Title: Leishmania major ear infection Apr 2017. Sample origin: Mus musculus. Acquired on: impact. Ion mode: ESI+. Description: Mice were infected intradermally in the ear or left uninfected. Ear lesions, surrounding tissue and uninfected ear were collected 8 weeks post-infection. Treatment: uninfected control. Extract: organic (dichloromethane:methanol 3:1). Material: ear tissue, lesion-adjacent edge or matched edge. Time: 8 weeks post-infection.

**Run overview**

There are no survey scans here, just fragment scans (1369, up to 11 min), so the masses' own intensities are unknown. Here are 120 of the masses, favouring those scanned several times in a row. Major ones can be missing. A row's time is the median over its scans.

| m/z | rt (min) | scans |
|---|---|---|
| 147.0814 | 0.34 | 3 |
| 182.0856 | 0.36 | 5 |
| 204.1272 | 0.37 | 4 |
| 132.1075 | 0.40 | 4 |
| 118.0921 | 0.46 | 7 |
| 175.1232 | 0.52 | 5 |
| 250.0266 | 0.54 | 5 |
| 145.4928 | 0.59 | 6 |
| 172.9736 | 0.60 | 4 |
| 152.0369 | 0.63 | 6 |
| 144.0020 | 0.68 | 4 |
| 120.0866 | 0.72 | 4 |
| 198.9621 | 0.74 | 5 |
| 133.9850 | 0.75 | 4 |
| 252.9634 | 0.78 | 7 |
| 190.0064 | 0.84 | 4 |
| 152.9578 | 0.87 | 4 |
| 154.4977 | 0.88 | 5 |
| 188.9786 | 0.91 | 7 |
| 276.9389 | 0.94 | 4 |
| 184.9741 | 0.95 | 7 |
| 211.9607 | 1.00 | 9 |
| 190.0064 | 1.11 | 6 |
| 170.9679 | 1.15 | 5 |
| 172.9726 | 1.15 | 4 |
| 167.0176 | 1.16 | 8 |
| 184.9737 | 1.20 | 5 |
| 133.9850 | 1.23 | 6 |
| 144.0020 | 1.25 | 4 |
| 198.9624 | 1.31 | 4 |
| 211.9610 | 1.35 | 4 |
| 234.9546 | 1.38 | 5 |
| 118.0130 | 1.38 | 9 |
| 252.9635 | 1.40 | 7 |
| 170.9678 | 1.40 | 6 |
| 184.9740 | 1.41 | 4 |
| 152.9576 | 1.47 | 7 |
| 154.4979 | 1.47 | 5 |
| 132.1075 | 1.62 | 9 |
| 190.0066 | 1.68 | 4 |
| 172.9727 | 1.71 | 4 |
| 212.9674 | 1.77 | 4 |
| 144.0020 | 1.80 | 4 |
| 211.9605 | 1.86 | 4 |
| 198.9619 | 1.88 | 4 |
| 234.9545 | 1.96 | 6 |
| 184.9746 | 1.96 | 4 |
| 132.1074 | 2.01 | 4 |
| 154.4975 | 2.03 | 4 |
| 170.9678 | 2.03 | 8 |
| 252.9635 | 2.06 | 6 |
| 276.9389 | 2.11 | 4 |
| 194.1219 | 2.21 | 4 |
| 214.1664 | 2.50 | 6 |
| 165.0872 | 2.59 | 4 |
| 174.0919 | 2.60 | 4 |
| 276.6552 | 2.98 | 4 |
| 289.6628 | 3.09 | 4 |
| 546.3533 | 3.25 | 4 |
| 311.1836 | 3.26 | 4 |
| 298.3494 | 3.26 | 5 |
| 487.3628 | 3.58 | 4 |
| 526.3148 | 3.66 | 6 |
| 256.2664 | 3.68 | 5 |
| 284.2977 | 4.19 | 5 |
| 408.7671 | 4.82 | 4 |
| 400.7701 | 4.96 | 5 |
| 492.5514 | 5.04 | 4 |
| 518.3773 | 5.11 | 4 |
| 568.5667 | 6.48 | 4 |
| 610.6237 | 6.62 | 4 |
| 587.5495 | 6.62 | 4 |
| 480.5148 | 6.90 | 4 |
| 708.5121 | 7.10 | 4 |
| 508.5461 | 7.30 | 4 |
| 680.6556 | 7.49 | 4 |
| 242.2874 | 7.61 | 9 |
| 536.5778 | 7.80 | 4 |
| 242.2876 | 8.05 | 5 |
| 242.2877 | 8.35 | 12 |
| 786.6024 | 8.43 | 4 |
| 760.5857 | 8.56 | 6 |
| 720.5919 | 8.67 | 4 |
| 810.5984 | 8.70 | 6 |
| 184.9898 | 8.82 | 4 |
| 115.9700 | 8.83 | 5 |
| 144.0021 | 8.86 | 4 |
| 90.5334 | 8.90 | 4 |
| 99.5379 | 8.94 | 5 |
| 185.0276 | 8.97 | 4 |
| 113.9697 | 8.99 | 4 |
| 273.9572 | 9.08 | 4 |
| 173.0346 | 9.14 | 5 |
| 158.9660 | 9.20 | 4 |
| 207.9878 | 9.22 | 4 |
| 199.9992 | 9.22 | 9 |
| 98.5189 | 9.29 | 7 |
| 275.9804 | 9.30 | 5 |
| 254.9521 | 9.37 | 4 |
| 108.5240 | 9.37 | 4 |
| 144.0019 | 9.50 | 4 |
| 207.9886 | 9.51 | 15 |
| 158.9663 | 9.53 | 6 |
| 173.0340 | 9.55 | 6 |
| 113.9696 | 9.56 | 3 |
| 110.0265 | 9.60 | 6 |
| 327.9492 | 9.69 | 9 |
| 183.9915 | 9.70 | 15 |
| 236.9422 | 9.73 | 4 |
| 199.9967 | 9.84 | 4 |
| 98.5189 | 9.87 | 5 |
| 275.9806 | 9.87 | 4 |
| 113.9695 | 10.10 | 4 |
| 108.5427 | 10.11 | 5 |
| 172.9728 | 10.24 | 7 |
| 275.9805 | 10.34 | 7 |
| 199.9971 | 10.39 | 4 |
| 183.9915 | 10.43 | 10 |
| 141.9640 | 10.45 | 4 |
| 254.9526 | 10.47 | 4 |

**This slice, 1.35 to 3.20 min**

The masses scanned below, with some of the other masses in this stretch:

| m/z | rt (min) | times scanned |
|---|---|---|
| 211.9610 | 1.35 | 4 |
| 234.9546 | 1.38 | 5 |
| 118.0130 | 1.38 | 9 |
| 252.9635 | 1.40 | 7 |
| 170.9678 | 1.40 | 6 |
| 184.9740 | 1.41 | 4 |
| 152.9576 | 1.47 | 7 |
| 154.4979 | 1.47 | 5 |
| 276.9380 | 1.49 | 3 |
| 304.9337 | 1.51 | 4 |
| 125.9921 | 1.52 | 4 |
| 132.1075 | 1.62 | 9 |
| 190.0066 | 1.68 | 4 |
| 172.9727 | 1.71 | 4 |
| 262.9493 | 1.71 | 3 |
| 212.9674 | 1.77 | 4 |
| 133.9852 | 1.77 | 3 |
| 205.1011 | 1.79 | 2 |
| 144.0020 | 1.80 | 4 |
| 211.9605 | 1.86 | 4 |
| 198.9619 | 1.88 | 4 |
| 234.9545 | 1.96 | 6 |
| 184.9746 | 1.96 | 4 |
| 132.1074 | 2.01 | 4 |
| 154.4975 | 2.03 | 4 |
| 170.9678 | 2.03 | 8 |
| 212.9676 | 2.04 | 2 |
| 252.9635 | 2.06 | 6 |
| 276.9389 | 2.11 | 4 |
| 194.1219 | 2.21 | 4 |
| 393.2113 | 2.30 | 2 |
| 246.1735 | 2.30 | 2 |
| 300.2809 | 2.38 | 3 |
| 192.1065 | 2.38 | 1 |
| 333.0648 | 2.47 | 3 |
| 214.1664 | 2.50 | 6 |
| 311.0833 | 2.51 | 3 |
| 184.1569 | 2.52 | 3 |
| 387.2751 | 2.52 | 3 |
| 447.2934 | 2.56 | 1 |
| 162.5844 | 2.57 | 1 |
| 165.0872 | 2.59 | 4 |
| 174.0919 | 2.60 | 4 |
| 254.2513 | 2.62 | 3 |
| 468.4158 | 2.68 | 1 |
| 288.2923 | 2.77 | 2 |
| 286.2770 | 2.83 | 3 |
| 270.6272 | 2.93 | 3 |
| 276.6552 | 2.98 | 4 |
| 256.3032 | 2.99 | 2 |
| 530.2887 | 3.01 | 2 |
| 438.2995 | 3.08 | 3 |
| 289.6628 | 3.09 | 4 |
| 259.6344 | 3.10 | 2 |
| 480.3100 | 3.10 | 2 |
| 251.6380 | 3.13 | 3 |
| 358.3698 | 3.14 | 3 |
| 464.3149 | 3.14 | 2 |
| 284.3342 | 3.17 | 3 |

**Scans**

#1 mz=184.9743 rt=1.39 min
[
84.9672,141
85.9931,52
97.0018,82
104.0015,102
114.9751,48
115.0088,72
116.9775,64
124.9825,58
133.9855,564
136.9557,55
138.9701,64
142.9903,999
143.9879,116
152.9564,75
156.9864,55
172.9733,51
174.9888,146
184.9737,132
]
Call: Likely inorganic or metal-containing ion. Confidence 0.80.

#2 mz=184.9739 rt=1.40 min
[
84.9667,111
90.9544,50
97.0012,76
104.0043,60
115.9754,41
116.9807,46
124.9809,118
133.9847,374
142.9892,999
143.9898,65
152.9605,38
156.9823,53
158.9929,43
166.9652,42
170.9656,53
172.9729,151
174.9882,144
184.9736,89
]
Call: Likely inorganic or metal-containing ion. Confidence 0.80.

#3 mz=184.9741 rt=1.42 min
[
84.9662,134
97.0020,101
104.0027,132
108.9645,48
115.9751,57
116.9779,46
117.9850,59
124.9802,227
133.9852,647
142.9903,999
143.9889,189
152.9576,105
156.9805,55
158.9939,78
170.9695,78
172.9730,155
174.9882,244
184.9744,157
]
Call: Likely inorganic or metal-containing ion. Confidence 0.80.

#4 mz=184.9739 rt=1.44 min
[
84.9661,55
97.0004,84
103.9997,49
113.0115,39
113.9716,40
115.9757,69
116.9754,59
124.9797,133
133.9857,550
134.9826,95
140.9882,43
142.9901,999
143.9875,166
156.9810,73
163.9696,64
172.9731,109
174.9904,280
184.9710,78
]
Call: Likely inorganic or metal-containing ion. Confidence 0.80.

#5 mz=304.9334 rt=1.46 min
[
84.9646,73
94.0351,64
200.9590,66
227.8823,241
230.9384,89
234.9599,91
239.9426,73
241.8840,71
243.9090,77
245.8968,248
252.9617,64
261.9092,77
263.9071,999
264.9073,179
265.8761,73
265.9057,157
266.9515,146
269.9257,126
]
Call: Likely inorganic or metal-containing ion. This scan alone may not settle the call. Confidence 0.77.

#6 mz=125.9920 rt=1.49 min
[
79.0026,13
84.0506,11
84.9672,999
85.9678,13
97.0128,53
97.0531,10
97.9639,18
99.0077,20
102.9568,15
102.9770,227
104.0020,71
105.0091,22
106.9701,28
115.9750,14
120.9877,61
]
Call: Likely inorganic or metal-containing ion. Confidence 0.80.

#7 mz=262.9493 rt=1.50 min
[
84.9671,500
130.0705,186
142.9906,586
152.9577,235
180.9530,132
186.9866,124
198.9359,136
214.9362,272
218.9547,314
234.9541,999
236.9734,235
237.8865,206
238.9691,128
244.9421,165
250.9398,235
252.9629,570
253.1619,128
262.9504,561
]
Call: Mass differences fit CO to 234.9541, CH2O2 + H2O to 198.9359. No formula scored well. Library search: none.

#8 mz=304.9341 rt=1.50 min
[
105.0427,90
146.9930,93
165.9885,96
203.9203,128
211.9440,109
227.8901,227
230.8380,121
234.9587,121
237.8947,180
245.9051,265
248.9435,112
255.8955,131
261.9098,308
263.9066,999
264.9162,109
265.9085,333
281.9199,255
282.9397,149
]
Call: Likely inorganic or metal-containing ion. This scan alone may not settle the call. Confidence 0.78.

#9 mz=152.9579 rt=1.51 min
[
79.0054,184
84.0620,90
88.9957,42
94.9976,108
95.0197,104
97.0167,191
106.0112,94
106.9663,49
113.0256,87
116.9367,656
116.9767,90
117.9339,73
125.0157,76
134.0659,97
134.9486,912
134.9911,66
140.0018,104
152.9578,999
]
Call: Mass differences fit H2O to 134.9486, 2 H2O to 116.9367. No formula scored well. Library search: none.

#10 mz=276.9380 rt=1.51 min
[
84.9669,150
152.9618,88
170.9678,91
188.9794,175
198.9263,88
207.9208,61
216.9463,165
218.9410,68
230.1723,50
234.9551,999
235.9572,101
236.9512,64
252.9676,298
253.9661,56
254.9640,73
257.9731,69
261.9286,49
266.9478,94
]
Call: Likely inorganic or metal-containing ion. Confidence 0.80.

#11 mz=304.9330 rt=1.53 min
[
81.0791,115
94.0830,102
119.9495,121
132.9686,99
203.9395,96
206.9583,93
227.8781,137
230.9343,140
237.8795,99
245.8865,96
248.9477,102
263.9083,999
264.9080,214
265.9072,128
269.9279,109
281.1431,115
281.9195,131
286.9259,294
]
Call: Likely inorganic or metal-containing ion. This scan alone may not settle the call. Confidence 0.78.

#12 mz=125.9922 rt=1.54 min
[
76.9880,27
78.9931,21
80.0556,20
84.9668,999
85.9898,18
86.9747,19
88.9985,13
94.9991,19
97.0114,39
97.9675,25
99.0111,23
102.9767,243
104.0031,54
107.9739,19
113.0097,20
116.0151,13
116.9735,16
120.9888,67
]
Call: Likely inorganic or metal-containing ion. Confidence 0.80.

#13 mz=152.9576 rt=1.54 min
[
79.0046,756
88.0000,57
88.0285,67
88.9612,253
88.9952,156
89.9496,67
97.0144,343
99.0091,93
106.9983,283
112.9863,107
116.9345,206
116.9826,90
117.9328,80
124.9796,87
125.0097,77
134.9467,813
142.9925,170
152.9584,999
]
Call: Mass differences fit H2O to 134.9467, HCl to 116.9826. No formula scored well. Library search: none.

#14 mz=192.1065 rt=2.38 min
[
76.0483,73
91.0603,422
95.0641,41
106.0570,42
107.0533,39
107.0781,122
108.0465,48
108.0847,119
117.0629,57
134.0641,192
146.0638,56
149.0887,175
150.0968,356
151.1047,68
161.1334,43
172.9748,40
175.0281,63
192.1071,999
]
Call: Mass differences fit C2H2O to 150.0968. No formula scored well. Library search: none.

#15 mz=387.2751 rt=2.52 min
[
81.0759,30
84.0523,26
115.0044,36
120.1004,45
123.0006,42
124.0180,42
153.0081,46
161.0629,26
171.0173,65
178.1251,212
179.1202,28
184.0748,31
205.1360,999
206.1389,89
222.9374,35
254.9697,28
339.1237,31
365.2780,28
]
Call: Composition C20H36N4NaO2+; not identified further. Confidence 0.98.

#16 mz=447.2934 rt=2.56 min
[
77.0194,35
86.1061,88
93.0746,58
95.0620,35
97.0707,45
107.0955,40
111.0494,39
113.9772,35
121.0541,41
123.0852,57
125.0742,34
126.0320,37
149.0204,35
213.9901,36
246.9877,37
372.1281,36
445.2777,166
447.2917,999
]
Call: No formula scored well. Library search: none.

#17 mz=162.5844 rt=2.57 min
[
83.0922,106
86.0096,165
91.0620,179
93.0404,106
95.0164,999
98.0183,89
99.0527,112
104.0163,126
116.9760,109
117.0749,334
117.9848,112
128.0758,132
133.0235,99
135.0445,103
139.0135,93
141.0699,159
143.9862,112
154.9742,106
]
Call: No formula scored well. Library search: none.

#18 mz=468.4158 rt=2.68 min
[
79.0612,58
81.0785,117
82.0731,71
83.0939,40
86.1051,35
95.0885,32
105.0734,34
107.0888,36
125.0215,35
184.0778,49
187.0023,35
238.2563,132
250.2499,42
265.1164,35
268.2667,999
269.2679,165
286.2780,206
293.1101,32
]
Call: Formula candidates: C27H54N3O3+ 0.08. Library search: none.

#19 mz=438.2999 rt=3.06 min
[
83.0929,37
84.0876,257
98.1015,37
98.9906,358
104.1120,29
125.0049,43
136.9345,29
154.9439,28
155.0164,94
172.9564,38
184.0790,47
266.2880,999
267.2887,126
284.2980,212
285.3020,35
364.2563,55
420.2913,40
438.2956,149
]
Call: Ion formula probably C21H45NO6P+.

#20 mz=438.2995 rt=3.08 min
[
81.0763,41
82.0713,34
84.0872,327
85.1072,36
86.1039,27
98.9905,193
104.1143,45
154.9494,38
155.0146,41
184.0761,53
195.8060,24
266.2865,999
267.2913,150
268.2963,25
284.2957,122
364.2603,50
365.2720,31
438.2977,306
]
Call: Likely formula C21H44NO6P ([M+H]+, ion C21H45NO6P+). This scan alone may not settle the call. Confidence 0.77.

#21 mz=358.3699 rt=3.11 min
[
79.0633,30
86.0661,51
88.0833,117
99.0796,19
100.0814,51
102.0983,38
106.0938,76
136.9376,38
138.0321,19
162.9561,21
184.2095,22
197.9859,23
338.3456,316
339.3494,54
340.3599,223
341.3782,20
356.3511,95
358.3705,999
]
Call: Mass differences fit H2O to 340.3599. Ion formula probably C22H48NO2+. This scan alone may not settle the call.

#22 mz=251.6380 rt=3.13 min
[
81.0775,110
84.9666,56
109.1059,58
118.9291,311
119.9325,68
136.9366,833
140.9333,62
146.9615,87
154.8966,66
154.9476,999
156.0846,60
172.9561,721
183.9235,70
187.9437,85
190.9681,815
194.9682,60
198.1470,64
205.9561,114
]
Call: Likely inorganic or metal-containing ion. Confidence 0.80.

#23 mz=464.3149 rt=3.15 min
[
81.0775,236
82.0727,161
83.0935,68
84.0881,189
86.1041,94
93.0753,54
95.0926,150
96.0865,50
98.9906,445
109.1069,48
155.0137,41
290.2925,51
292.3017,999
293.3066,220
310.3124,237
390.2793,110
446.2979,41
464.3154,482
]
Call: Likely the lipid LPE O-18:2 (C23H46NO6P, [M+H]+).

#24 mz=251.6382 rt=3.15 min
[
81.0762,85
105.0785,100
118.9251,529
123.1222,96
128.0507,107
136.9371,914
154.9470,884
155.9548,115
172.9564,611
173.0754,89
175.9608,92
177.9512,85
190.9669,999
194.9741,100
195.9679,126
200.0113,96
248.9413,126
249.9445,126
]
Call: Likely inorganic or metal-containing ion. Confidence 0.80.

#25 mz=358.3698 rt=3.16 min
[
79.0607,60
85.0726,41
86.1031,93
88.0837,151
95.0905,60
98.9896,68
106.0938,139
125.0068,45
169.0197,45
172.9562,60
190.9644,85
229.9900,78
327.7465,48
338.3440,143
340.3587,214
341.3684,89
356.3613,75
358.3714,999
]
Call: Ion formula probably C22H48NO2+.

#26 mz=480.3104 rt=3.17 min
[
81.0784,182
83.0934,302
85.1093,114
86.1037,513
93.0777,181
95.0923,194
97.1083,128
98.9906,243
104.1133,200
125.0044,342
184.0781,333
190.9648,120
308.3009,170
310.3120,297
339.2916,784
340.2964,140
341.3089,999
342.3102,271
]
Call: Mass differences fit C2H8NO4P to 339.2916. Ion formula probably C23H47NO7P+.

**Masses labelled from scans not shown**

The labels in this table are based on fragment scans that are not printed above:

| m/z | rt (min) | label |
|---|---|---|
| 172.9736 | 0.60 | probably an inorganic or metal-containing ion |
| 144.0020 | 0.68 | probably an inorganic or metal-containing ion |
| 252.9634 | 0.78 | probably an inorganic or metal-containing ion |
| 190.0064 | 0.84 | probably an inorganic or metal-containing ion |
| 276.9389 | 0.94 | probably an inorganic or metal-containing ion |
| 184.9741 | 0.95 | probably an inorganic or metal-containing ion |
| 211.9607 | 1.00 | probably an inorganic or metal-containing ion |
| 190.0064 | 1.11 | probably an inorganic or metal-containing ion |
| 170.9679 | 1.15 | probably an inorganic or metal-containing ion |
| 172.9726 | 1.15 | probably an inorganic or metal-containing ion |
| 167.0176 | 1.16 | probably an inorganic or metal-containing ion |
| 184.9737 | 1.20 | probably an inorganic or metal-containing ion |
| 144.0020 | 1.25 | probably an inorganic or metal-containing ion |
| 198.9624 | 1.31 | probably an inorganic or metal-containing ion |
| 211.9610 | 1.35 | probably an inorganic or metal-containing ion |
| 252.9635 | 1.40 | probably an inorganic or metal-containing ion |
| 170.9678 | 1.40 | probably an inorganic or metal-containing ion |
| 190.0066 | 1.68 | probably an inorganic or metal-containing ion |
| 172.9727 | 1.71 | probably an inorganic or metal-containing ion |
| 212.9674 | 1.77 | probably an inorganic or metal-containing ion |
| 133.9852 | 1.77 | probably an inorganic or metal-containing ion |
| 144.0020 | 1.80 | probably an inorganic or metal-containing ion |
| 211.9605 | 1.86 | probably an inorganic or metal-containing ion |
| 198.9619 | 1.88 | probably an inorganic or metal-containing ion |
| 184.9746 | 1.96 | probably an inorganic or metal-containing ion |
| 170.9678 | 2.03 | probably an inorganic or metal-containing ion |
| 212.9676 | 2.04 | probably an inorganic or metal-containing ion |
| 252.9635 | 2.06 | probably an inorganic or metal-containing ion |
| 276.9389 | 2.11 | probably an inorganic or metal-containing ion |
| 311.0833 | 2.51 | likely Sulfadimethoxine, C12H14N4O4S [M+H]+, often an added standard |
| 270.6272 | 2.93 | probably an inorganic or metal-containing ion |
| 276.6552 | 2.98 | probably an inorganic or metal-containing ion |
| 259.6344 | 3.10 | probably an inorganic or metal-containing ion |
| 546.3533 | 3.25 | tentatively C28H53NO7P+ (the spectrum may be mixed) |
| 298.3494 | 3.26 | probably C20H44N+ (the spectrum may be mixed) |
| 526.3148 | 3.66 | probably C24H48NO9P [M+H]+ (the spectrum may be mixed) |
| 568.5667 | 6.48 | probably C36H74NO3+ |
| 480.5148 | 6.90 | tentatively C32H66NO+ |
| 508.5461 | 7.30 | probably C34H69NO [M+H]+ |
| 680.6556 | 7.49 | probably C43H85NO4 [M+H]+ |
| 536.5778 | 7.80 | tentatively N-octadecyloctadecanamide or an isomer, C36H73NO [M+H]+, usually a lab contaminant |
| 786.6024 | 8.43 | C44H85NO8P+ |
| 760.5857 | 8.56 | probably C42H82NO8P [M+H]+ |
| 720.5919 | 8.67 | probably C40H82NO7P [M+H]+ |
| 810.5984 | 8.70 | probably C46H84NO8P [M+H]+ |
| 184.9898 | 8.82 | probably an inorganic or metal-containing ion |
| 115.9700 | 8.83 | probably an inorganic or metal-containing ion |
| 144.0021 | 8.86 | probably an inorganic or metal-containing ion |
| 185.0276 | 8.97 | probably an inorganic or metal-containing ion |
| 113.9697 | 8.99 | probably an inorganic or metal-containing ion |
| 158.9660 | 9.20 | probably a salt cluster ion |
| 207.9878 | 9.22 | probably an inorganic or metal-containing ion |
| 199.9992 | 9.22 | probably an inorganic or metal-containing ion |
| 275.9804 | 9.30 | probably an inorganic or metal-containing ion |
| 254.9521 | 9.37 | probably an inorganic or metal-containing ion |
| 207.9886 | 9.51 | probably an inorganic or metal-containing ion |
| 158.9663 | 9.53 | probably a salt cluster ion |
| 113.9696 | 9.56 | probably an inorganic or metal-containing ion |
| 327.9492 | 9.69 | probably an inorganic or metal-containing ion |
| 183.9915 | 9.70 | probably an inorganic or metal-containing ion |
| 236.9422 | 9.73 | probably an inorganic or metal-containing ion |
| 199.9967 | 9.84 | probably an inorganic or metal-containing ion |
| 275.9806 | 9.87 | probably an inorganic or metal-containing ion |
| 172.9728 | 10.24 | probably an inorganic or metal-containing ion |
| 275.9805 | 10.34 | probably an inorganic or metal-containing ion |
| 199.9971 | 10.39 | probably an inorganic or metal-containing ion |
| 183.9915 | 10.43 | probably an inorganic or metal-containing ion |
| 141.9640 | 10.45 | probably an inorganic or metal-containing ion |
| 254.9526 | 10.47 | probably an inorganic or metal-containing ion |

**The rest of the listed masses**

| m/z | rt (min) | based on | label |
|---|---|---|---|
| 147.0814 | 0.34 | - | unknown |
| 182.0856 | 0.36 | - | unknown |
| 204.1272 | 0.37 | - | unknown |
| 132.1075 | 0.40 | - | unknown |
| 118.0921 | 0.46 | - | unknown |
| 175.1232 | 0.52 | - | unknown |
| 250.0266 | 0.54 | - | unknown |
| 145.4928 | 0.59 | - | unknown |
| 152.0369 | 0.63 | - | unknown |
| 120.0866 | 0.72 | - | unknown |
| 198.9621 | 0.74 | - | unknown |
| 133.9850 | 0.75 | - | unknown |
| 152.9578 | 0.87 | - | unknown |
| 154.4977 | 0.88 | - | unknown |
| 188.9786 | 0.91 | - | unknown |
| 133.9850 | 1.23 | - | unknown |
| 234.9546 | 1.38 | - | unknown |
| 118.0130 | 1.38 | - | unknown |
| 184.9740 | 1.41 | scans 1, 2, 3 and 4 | probably an inorganic or metal-containing ion |
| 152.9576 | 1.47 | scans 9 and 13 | unknown |
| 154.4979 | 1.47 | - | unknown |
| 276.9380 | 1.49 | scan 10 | probably an inorganic or metal-containing ion |
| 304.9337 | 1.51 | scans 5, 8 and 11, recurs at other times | probably an inorganic or metal-containing ion (perhaps background, or a peak's tail) |
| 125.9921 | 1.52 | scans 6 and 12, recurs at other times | probably an inorganic or metal-containing ion (perhaps background, or a peak's tail) |
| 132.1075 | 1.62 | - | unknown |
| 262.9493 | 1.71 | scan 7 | unknown |
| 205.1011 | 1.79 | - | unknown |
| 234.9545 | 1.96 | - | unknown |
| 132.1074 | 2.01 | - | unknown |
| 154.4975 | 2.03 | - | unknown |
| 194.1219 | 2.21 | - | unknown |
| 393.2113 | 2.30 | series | probably an ethoxylated polymer, in a series with steps of C2H4O |
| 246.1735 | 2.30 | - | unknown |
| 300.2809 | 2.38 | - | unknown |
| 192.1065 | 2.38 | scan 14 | unknown |
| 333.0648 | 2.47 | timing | probably [M+Na]+ of the molecule that gives 311.0833 (likely Sulfadimethoxine), often an added standard |
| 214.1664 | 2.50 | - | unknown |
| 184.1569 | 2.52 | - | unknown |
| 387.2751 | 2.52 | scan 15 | C20H36N4NaO2+ |
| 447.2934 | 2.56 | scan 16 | unknown |
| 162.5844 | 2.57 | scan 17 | unknown |
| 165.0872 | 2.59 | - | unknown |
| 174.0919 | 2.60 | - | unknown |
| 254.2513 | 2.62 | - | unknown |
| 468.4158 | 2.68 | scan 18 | unknown |
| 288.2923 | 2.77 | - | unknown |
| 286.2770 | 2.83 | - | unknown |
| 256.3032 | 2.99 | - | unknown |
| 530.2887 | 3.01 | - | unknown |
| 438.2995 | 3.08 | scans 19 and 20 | probably C21H44NO6P [M+H]+ |
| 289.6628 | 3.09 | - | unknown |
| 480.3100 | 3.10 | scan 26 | tentatively C23H47NO7P+ |
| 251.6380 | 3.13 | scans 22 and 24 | probably an inorganic or metal-containing ion |
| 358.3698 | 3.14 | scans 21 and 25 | tentatively C22H48NO2+ |
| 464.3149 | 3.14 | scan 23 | likely LPE O-18:2, C23H46NO6P [M+H]+ |
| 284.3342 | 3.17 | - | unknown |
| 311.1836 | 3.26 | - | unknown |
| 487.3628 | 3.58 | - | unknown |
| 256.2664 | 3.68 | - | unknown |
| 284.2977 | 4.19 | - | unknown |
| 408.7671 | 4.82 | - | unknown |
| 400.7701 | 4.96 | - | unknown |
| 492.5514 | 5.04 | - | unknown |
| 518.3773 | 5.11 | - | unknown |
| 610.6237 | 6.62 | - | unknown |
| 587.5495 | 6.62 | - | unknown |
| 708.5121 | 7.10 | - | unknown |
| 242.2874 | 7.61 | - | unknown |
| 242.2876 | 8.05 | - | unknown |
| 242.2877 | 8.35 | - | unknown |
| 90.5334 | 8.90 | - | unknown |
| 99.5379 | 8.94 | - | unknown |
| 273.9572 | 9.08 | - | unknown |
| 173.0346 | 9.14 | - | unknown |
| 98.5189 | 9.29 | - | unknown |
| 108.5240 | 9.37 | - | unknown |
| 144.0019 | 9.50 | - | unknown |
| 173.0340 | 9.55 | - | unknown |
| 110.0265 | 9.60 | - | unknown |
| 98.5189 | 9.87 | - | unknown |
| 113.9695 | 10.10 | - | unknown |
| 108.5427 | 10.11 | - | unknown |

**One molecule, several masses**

- At 2.51 min, 2 masses probably come from one molecule, likely Sulfadimethoxine (C12H14N4O4S), often an added standard: 311.0833 [M+H]+ and 333.0648 [M+Na]+.